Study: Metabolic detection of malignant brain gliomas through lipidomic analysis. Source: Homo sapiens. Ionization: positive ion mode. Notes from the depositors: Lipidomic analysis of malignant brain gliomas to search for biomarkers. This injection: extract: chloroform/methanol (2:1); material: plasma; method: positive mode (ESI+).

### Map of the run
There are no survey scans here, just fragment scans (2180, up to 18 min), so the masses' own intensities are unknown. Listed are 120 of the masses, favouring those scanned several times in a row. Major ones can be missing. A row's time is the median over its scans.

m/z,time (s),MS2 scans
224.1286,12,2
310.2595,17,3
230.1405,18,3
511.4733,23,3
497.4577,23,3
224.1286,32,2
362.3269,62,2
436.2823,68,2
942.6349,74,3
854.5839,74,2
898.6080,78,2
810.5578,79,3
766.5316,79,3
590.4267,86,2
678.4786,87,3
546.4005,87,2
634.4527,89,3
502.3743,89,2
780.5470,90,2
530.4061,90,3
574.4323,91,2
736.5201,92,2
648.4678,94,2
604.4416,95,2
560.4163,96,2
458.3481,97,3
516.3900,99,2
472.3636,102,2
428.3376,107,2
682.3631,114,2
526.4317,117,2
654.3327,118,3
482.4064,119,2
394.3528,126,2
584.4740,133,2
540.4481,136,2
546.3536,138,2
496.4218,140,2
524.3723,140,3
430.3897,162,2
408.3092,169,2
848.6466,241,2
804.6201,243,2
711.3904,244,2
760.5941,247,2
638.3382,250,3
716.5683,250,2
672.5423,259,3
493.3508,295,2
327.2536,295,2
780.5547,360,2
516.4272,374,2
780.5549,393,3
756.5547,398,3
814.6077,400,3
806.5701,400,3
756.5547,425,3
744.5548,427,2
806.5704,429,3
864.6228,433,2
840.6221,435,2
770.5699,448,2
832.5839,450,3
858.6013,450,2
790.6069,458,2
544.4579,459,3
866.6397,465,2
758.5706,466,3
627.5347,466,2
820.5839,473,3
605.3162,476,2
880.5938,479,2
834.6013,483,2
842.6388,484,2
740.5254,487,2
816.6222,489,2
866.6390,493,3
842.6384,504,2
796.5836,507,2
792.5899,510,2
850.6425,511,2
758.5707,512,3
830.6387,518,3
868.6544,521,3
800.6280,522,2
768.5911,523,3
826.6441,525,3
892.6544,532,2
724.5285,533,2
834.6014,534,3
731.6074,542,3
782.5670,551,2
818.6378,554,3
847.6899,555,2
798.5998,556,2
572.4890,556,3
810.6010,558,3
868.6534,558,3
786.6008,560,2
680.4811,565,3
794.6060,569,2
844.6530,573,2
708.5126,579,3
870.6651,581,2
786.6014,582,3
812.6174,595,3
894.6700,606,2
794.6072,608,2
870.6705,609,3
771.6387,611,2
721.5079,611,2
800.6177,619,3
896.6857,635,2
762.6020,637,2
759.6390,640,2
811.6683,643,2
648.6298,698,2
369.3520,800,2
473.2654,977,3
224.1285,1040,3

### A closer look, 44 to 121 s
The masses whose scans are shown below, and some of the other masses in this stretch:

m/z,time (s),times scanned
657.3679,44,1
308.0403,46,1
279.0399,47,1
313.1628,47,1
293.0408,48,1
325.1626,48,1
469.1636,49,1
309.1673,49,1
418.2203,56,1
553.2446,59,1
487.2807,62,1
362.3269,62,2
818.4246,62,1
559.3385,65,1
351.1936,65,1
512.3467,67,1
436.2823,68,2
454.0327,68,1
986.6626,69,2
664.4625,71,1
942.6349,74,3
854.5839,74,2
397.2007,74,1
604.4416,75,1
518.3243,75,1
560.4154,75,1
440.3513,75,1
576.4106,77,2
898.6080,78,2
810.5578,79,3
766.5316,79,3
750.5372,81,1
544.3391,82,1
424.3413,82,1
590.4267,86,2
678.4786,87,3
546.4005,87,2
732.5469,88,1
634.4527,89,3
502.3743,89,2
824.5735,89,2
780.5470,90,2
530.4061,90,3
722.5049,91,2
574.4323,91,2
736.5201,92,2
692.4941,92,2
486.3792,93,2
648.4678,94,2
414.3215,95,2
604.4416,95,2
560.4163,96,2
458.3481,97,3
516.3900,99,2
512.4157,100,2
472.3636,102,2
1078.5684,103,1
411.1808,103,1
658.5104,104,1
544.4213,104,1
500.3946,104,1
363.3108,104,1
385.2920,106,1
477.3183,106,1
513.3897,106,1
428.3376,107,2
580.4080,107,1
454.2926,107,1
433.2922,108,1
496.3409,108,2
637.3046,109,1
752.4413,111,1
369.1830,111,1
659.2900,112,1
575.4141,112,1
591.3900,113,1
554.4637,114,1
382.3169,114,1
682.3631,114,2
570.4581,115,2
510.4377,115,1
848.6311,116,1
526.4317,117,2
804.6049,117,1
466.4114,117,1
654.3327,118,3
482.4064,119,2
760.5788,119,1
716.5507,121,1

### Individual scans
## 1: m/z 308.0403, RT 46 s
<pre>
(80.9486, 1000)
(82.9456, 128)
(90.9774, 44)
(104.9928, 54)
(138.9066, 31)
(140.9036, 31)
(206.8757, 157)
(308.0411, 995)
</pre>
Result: Likely inorganic or metal-containing ion. Estimated probability 0.80.

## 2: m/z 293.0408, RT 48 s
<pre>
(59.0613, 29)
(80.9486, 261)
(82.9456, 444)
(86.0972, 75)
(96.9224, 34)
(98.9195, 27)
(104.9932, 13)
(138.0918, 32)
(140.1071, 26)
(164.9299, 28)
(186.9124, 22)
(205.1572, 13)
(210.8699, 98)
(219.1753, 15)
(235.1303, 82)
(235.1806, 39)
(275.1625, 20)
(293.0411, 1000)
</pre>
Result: Small ions: 86.0972 C5H12N+, 59.0613 C2H7N2+. Possible markers: 86.0972 (leucine or isoleucine immonium).

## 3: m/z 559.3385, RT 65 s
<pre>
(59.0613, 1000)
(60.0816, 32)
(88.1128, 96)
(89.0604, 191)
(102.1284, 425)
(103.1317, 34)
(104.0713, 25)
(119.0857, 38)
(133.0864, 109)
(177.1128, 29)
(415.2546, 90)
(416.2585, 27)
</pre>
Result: Tentative formulas, best first: C31H47N2O7+ 0.61. Assuming C31H47N2O7+: assigned ions: 102.1284 C6H16N+, 88.1128 C5H14N+, 59.0613 C2H7N2+.

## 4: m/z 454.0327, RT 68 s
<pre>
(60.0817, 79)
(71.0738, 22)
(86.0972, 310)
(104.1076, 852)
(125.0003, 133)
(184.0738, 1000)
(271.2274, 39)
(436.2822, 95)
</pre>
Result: Small ions: 104.1076 C5H14NO+, 86.0972 C5H12N+, 60.0817 C3H10N+. Possible markers: 104.1076 (choline).

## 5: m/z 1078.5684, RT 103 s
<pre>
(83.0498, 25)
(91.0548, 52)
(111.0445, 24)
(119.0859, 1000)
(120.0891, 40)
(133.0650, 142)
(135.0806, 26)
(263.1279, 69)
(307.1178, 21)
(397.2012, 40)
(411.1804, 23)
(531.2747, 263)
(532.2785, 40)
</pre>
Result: Small ions: 119.0859 C9H11+, 91.0548 C7H7+.

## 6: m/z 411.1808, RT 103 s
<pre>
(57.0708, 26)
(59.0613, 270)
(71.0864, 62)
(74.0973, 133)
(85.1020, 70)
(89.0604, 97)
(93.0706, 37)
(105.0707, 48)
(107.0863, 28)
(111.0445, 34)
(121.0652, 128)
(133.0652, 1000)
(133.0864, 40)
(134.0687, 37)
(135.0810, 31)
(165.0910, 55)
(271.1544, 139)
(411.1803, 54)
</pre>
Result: Tentative composition C24H27O6+. Estimated probability 0.63.
Peak formulas, by exact mass:
- 71.0864 C5H11+
- 85.1020 C6H13+
- 105.0707 C8H9+
- 121.0652 C8H9O+
- 133.0652 C9H9O+
- 165.0910 C10H13O2+
- 411.1803 precursor

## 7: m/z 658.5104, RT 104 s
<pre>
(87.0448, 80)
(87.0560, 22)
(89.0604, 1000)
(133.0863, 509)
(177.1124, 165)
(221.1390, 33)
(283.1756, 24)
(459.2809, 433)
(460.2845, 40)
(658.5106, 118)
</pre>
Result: Ion C33H72NO11+, likely [M+NH4]+ of C33H68O11; structure open. Estimated probability 0.77. Class: Organooxygen compounds.
Peak formulas, by exact mass:
- 87.0448 C4H7O2+
- 89.0604 C4H9O2+
- 133.0863 C6H13O3+
- 177.1124 C8H17O4+
- 459.2809 C20H43O11+ (C13H29N lost)
- 658.5106 precursor
Chance of each structure for C33H68O11 [M+NH4]+:
- C13-Alcohol-10-ethoxylate, CCCCCCCCCCCCCOCCOCCOCCOCCOCCOCCOCCOCCOCCOCCO 23%
- CCCCCCCCCCCC(C)OCCOCCOCCOCCOCCOCCOCCOCCOCCOCCO 20%
- CC(C)CCCCCCCCCCOCCOCCOCCOCCOCCOCCOCCOCCOCCOCCO 5%
- none of these 52%

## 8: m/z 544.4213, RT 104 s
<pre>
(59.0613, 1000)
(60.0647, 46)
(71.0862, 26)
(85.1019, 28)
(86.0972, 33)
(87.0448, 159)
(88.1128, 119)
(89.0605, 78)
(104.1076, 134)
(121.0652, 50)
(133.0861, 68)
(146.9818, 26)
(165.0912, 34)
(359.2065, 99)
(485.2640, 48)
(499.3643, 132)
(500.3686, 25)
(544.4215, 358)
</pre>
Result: Ion formula C30H58NO7+; adduct and structure open. A better scan would help confirm this. Some main peaks are unassigned, so the spectrum may be mixed.

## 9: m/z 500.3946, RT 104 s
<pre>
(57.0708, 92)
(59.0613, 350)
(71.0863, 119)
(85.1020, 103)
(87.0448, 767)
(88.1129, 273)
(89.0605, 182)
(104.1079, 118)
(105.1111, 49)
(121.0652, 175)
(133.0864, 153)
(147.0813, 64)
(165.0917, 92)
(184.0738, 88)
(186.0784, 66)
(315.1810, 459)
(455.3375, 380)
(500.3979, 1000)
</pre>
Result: Tentative composition C28H54NO6+. The call may need more than this one scan. Estimated probability 0.55.
Peak formulas, by exact mass:
- 57.0708 C4H9+
- 71.0863 C5H11+
- 85.1020 C6H13+
- 87.0448 C4H7O2+
- 121.0652 C8H9O+
- 147.0813 C10H11O+
- 165.0917 C10H13O2+
- 315.1810 C16H27O6+ (C12H27N lost)
- 455.3375 C26H47O6+ (C2H7N lost)
- 500.3979 precursor

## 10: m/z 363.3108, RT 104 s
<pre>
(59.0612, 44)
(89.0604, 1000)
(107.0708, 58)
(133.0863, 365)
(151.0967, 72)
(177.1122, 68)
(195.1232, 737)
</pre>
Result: [M+H]+ of C20H42O5; a weak lead is 3,6,9,12-Tetraoxatetracosan-1-ol, CCCCCCCCCCCCOCCOCCOCCOCCO or something close to it. Estimated probability 0.50. Class: Organooxygen compounds.
Peak formulas, by exact mass:
- 107.0708 C4H11O3+
- 151.0967 C6H15O4+
- 195.1232 C8H19O5+ (C12H24 lost)

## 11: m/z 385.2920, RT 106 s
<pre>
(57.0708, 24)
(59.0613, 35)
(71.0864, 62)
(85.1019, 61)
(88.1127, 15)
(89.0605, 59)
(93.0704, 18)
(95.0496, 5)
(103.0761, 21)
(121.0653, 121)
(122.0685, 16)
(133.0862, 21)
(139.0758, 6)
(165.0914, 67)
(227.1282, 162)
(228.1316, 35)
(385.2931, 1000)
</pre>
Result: Comes out with scan 10, and together they fit one molecule, C20H42O5, as [M+H]+ there and [M+Na]+ here. So this ion is probably C20H42NaO5+.
Peak formulas, by exact mass:
- 57.0708 C4H9+
- 71.0864 C5H11+
- 85.1019 C6H13+
- 93.0704 C7H9+
- 103.0761 C5H11O2+
- 121.0653 C8H9O+
- 385.2931 precursor

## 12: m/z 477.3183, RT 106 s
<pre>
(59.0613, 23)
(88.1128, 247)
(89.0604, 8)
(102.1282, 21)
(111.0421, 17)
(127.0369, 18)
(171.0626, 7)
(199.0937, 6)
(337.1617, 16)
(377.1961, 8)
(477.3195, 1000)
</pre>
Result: Tentative composition C26H46NaO6+. This ion alone may not settle the call.

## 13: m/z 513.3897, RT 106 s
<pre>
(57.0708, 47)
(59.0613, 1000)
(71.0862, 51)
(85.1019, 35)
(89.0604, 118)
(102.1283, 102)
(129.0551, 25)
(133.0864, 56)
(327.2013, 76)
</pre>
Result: Tentative composition C28H53N2O6+. This ion alone may not settle the call. Estimated probability 0.67.
Peak formulas, by exact mass:
- 57.0708 C4H9+
- 59.0613 C2H7N2+
- 71.0862 C5H11+
- 102.1283 C6H16N+

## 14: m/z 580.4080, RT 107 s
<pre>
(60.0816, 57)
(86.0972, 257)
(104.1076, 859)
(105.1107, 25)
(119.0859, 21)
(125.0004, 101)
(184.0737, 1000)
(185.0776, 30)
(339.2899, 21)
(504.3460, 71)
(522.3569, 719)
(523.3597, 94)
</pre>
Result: Tentative composition C28H59N3O7P+. Estimated probability 0.74. Class: Glycerophospholipids.
Peak formulas, by exact mass:
- 60.0816 C3H10N+
- 86.0972 C5H12N+
- 104.1076 C5H14NO+
- 125.0004 C2H6O4P+
- 184.0737 C5H15NO4P+
- 504.3460 C26H51NO6P+ (C2H8N2O lost)
- 522.3569 C26H53NO7P+ (C2H6N2 lost)

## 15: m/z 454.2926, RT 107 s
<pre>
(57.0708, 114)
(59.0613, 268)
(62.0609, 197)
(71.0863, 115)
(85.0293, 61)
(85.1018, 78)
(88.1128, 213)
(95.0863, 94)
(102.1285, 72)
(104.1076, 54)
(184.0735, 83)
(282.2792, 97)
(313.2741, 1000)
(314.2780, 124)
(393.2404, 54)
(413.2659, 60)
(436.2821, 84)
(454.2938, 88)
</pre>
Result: Ion formula C21H45NO7P+; adduct and structure open.

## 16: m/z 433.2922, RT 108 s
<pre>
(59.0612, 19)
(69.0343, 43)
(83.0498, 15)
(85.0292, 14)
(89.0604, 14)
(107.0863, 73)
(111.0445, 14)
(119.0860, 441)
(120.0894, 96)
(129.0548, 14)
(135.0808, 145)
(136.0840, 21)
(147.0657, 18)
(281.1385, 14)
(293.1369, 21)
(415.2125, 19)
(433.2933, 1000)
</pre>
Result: Ion C24H42NaO5+, likely [M+Na]+ of C24H42O5; structure open. This ion alone may not settle the call. Estimated probability 0.84.
Peak formulas, by exact mass:
- 69.0343 C4H5O+
- 107.0863 C8H11+
- 119.0860 C9H11+
- 135.0808 C9H11O+
- 147.0657 C6H11O4+
- 293.1369 C14H22NaO5+ (C10H20 lost)
- 433.2933 precursor

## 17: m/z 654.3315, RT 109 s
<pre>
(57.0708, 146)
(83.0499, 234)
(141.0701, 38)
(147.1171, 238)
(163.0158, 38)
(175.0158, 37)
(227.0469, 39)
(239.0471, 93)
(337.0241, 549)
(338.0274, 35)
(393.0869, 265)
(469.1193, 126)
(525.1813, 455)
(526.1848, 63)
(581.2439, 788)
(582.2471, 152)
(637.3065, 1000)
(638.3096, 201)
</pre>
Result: Tentatively CC(C)(C)c1ccc(OP2(=O)OCC3(CO2)COP(=O)(Oc2ccc(C(C)(C)C)cc2C(C)(C)C)OC3)c(C(C)(C)C)c1 (C33H50O8P2, [M+NH4]+). Estimated probability 0.64. Class: Organic phosphoric acids and derivatives.
Peak formulas, by exact mass:
- 57.0708 C4H9+
- 83.0499 C5H7O+
- 147.1171 C11H15+
- 239.0471 C11H12O4P+
- 393.0869 C15H23O8P2+
- 469.1193 C21H27O8P2+ (C12H27N lost)
- 525.1813 C25H35O8P2+ (C8H19N lost)
- 581.2439 C29H43O8P2+ (C4H11N lost)
- 637.3065 C33H51O8P2+ (NH3 lost)
Chance of each structure for C33H50O8P2 [M+NH4]+:
- CC(C)(C)c1ccc(OP2(=O)OCC3(CO2)COP(=O)(Oc2ccc(C(C)(C)C)cc2C(C)(C)C)OC3)c(C(C)(C)C)c1 64%
- none of these 36%

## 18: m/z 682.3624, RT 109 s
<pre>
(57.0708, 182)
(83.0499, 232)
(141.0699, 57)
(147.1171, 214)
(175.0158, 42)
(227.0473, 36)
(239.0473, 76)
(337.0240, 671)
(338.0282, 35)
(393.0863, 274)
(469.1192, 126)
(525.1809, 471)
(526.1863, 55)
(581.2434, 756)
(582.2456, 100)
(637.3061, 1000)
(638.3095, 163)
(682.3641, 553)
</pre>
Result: Mass differences fit C2H7N to 637.3061. Small ions: 147.1171 C11H15+, 83.0499 C5H7O+, 57.0708 C4H9+.

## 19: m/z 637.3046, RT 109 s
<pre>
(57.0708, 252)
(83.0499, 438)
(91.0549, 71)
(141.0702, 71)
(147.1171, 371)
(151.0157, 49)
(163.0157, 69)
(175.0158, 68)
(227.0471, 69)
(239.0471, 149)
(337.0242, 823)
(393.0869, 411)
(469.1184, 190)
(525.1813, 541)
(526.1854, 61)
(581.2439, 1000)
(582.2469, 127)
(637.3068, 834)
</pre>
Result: Tentative composition C33H51O8P2+. Estimated probability 0.66.
Peak formulas, by exact mass:
- 57.0708 C4H9+
- 83.0499 C5H7O+
- 91.0549 C7H7+
- 141.0702 C11H9+
- 147.1171 C11H15+
- 151.0157 C4H8O4P+
- 163.0157 C5H8O4P+
- 175.0158 C6H8O4P+
- 227.0471 C10H12O4P+
- 393.0869 C15H23O8P2+
- 469.1184 C21H27O8P2+ (C12H24 lost)
- 525.1813 C25H35O8P2+ (C8H16 lost)
- 581.2439 C29H43O8P2+ (C4H8 lost)
- 637.3068 precursor

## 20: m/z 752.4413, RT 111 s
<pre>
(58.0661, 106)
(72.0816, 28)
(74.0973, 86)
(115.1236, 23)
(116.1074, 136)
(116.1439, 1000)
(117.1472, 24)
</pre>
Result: Small ions: 116.1439 C7H18N+, 116.1074 C6H14NO+, 74.0973 C4H12N+, 58.0661 C3H8N+.

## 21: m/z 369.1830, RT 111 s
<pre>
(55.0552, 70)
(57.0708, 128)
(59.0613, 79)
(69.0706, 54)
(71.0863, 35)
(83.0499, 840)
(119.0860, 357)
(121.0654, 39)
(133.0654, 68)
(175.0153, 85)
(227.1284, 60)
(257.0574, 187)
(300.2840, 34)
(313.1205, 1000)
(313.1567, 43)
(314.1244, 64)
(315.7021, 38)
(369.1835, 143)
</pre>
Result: Small ions: 119.0860 C9H11+, 83.0499 C5H7O+, 69.0706 C5H9+, 59.0613 C2H7N2+, 57.0708 C4H9+, 55.0552 C4H7+.

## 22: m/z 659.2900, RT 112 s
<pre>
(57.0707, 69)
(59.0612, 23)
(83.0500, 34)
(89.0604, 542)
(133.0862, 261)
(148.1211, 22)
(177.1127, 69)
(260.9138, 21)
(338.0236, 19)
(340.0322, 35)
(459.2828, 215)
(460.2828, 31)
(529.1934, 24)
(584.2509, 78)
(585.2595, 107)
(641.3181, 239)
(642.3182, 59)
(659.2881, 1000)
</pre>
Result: Tentatively CC(C)(C)c1ccc(OP2(=O)OCC3(CO2)COP(=O)(Oc2ccc(C(C)(C)C)cc2C(C)(C)C)OC3)c(C(C)(C)C)c1 (C33H50O8P2, [M+Na]+). This ion alone may not settle the call. Estimated probability 0.51.
Peak formulas, by exact mass:
- 57.0707 C4H9+
- 83.0500 C5H7O+
- 659.2881 precursor

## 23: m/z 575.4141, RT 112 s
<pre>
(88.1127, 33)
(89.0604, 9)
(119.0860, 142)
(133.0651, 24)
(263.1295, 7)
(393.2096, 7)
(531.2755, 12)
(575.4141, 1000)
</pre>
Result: Ion C29H60NaO9+, likely [M+Na]+ of C29H60O9; structure open. Estimated probability 0.89. Class: Organooxygen compounds. This ion alone may not settle the call.
Peak formulas, by exact mass:
- 89.0604 C4H9O2+
- 119.0860 C9H11+
- 133.0651 C9H9O+
- 575.4141 precursor

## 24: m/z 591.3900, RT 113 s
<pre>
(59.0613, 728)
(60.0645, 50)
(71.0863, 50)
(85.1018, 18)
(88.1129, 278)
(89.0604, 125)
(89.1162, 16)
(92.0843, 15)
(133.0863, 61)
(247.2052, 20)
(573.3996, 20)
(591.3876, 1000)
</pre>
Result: Appears at about the same time as scan 23, and together they fit one molecule, C29H60O9, as [M+Na]+ there and [M+K]+ here. So this ion is probably C29H60KO9+.

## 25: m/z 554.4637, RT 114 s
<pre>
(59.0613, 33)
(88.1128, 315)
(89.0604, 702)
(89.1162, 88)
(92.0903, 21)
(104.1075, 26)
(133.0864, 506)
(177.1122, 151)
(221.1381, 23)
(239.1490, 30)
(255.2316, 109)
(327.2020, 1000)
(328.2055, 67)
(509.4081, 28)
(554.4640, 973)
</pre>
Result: Tentative composition C29H64NO8+. Estimated probability 0.75.
Peak formulas, by exact mass:
- 327.2020 C14H31O8+
- 554.4640 precursor

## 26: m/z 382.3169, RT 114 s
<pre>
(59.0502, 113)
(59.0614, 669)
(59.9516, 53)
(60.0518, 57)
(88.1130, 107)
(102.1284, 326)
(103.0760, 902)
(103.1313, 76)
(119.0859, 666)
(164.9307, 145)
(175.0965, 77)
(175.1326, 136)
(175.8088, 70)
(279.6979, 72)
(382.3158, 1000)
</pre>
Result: Small ions: 119.0859 C9H11+, 103.0760 C5H11O2+, 102.1284 C6H16N+, 88.1130 C5H14N+.

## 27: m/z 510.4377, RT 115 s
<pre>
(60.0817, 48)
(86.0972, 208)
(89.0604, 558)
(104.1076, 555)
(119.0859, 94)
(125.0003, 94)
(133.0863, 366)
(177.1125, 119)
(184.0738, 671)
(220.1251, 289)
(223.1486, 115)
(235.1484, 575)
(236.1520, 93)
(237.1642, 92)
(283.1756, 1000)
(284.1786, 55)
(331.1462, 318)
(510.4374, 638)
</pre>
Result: Small ions: 133.0863 C6H13O3+, 119.0859 C9H11+, 104.1076 C5H14NO+, 89.0604 C4H9O2+, 86.0972 C5H12N+. Possible markers: 133.0863 (polyethylene glycol unit), 104.1076 (choline), 89.0604 (polyethylene glycol unit).

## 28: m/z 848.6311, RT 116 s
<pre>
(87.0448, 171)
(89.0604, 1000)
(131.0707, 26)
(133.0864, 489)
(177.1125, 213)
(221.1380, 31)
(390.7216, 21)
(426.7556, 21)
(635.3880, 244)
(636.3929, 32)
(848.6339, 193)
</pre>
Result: Tentative composition C42H90NO15+. Estimated probability 0.58.
Peak formulas, by exact mass:
- 87.0448 C4H7O2+
- 89.0604 C4H9O2+
- 133.0864 C6H13O3+
- 177.1125 C8H17O4+
- 635.3880 C28H59O15+
- 848.6339 precursor
Chance of each structure for C42H86O15 [M+NH4]+:
- CCCCCCCCCCCCCCOCCOCCOCCOCCOCCOCCOCCOCCOCCOCCOCCOCCOCCOCCO 46%
- none of these 54%

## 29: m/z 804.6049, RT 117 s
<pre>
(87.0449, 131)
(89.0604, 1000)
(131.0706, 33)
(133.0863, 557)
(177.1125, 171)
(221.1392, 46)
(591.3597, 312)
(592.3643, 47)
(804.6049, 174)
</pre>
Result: Tentative composition C40H86NO14+. Estimated probability 0.50.
Peak formulas, by exact mass:
- 87.0449 C4H7O2+
- 89.0604 C4H9O2+
- 133.0863 C6H13O3+
- 177.1125 C8H17O4+
- 221.1392 C10H21O5+
- 591.3597 C26H55O14+
- 804.6049 precursor
Chance of each structure for C40H82O14 [M+NH4]+:
- CCCCCCCCCCCCCCOCCOCCOCCOCCOCCOCCOCCOCCOCCOCCOCCOCCOCCO 42%
- none of these 58%

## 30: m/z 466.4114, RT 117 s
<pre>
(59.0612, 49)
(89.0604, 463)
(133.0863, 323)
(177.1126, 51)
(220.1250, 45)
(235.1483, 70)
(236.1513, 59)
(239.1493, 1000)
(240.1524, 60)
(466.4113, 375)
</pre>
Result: Ion C25H56NO6+, likely [M+NH4]+ of C25H52O6; structure open. Estimated probability 0.88.
Peak formulas, by exact mass:
- 236.1513 C10H22NO5+
- 239.1493 C10H23O6+
- 466.4113 precursor
Chance of each structure for C25H52O6 [M+NH4]+:
- CCCCCCCCCCCCCCCOCCOCCOCCOCCOCCO 29%
- CCCCCCCCCCCCCC(C)OCCOCCOCCOCCOCCO (in silico) 6%
- none of these 65%

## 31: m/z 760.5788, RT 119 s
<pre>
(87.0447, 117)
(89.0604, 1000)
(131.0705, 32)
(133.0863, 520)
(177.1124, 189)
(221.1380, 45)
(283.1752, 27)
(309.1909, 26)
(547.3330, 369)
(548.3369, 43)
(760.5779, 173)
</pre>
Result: Ion C38H82NO13+, likely [M+NH4]+ of C38H78O13; structure open. Estimated probability 0.81. Class: Organooxygen compounds.
Peak formulas, by exact mass:
- 87.0447 C4H7O2+
- 89.0604 C4H9O2+
- 133.0863 C6H13O3+
- 177.1124 C8H17O4+
- 760.5779 precursor
Chance of each structure for C38H78O13 [M+NH4]+:
- CCCCCCCCCCCCCCOCCOCCOCCOCCOCCOCCOCCOCCOCCOCCOCCOCCO 36%
- CCCCCCCCCCCCC(C)OCCOCCOCCOCCOCCOCCOCCOCCOCCOCCOCCOCCO (in silico) 3%
- none of these 61%

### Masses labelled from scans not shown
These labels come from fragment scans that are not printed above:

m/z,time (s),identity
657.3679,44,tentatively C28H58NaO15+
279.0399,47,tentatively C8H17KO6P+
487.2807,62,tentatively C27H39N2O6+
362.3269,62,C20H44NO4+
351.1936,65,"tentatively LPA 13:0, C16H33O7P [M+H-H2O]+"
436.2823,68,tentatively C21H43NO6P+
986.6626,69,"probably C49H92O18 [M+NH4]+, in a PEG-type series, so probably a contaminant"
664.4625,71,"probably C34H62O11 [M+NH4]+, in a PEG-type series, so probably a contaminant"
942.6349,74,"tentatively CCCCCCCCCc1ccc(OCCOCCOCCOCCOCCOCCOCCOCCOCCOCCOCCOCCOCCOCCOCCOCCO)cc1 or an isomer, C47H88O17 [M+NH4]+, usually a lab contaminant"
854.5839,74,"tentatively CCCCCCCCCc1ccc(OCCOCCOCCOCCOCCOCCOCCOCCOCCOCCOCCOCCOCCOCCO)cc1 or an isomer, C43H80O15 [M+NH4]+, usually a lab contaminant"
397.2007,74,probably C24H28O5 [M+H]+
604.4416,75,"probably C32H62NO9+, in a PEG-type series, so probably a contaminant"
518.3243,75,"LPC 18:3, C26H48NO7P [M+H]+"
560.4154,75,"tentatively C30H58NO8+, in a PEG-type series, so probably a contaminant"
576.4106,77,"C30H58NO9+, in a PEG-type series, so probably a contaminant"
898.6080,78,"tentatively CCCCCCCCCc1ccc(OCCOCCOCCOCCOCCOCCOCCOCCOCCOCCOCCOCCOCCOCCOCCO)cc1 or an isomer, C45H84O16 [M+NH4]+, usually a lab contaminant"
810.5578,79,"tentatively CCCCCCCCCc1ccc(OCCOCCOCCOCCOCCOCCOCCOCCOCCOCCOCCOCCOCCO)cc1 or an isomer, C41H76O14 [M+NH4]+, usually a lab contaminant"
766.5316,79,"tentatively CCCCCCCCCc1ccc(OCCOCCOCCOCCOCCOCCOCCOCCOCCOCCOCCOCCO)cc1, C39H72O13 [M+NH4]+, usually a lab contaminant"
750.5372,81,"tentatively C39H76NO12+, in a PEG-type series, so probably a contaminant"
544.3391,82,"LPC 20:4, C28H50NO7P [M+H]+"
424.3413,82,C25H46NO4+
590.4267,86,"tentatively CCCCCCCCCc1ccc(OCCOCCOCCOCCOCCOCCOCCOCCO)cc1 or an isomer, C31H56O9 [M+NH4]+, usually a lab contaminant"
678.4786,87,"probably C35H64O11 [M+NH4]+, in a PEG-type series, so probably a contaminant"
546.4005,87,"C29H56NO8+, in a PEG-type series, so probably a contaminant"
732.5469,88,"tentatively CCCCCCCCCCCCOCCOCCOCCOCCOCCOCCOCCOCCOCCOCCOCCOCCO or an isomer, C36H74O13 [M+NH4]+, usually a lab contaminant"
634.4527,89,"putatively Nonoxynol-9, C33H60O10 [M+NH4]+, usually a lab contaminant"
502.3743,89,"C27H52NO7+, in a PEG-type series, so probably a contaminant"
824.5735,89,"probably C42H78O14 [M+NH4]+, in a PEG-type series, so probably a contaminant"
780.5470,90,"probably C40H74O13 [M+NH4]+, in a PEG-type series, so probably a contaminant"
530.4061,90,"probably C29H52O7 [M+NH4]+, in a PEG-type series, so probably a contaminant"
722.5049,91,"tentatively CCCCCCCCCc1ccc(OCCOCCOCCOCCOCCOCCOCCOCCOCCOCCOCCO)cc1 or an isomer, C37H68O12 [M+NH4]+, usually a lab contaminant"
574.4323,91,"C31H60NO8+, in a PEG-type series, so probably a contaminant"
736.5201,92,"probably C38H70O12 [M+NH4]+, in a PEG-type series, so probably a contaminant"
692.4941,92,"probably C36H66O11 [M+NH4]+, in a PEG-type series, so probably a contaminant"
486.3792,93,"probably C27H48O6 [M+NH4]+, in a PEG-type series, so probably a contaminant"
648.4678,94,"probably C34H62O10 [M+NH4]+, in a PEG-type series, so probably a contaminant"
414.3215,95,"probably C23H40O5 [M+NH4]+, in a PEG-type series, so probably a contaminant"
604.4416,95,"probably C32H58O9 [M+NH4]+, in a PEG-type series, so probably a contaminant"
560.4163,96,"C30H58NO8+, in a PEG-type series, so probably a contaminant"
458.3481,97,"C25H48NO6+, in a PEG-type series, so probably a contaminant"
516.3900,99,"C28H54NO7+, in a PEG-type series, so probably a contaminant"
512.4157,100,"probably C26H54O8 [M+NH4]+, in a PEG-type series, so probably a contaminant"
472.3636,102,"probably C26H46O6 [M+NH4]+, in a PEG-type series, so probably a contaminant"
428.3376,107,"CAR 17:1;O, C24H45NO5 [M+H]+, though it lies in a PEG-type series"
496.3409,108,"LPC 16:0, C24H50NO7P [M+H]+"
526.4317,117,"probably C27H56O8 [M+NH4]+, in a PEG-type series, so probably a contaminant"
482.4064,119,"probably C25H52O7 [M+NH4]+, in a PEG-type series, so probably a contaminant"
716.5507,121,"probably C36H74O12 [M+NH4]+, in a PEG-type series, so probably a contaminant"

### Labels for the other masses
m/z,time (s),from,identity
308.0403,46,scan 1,probably an inorganic or metal-containing ion
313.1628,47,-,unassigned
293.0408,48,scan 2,unassigned
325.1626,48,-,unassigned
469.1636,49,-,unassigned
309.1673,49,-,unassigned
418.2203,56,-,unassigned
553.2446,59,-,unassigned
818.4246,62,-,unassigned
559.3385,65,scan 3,unassigned
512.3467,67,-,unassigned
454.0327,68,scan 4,unassigned
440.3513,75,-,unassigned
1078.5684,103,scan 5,unassigned
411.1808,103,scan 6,tentatively C24H27O6+
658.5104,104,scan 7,probably C33H68O11 [M+NH4]+
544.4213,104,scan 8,probably C30H58NO7+ (the spectrum may be mixed)
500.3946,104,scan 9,tentatively C28H54NO6+
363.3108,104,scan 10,"tentatively 3,6,9,12-Tetraoxatetracosan-1-ol or an isomer, C20H42O5 [M+H]+, usually a lab contaminant"
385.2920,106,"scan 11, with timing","probably [M+Na]+ of the molecule that gives 363.3108 (tentatively 3,6,9,12-Tetraoxatetracosan-1-ol or an isomer), usually a lab contaminant"
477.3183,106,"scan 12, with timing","probably [M+Na]+ of the molecule that gives 472.3636 (C26H46O6), in a PEG-type series, so probably a contaminant"
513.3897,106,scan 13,tentatively C28H53N2O6+
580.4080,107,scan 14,tentatively C28H59N3O7P+
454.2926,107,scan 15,probably C21H45NO7P+
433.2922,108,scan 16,probably C24H42O5 [M+Na]+
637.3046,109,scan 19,tentatively C33H51O8P2+
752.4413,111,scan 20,unassigned
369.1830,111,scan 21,unassigned
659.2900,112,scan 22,"tentatively CC(C)(C)c1ccc(OP2(=O)OCC3(CO2)COP(=O)(Oc2ccc(C(C)(C)C)cc2C(C)(C)C)OC3)c(C(C)(C)C)c1, C33H50O8P2 [M+Na]+, usually a lab contaminant"
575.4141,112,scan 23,probably C29H60O9 [M+Na]+
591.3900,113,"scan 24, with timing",probably [M+K]+ of the molecule that gives 575.4141 (C29H60O9)
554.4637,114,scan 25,"tentatively C29H64NO8+, in a PEG-type series, so probably a contaminant"
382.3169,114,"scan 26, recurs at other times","unassigned (perhaps background, or a peak's tail)"
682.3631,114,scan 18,unassigned
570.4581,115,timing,probably [M+NH4]+ of the molecule that gives 575.4141 (C29H60O9)
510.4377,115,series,"likely a PEG-type polymer or detergent, in a series with steps of C2H4O"
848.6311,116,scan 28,"tentatively C42H90NO15+, in a PEG-type series, so probably a contaminant"
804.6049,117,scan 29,"tentatively C40H86NO14+, in a PEG-type series, so probably a contaminant"
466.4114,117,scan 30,"probably C25H52O6 [M+NH4]+, in a PEG-type series, so probably a contaminant"
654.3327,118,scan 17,"tentatively CC(C)(C)c1ccc(OP2(=O)OCC3(CO2)COP(=O)(Oc2ccc(C(C)(C)C)cc2C(C)(C)C)OC3)c(C(C)(C)C)c1, C33H50O8P2 [M+NH4]+, usually a lab contaminant"
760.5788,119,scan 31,"probably C38H78O13 [M+NH4]+, in a PEG-type series, so probably a contaminant"

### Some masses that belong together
- At 102 s, 2 masses probably come from one molecule, C26H46O6, in a PEG-type series, so probably a contaminant: 472.3636 [M+NH4]+ and 477.3183 [M+Na]+.
- At 104 s, 2 masses probably come from one molecule, tentatively 3,6,9,12-Tetraoxatetracosan-1-ol or an isomer (C20H42O5), usually a lab contaminant: 363.3108 [M+H]+ and 385.2920 [M+Na]+.
- At 112 s, 3 masses probably come from one molecule, C29H60O9: 575.4141 [M+Na]+, 570.4581 [M+NH4]+ and 591.3900 [M+K]+.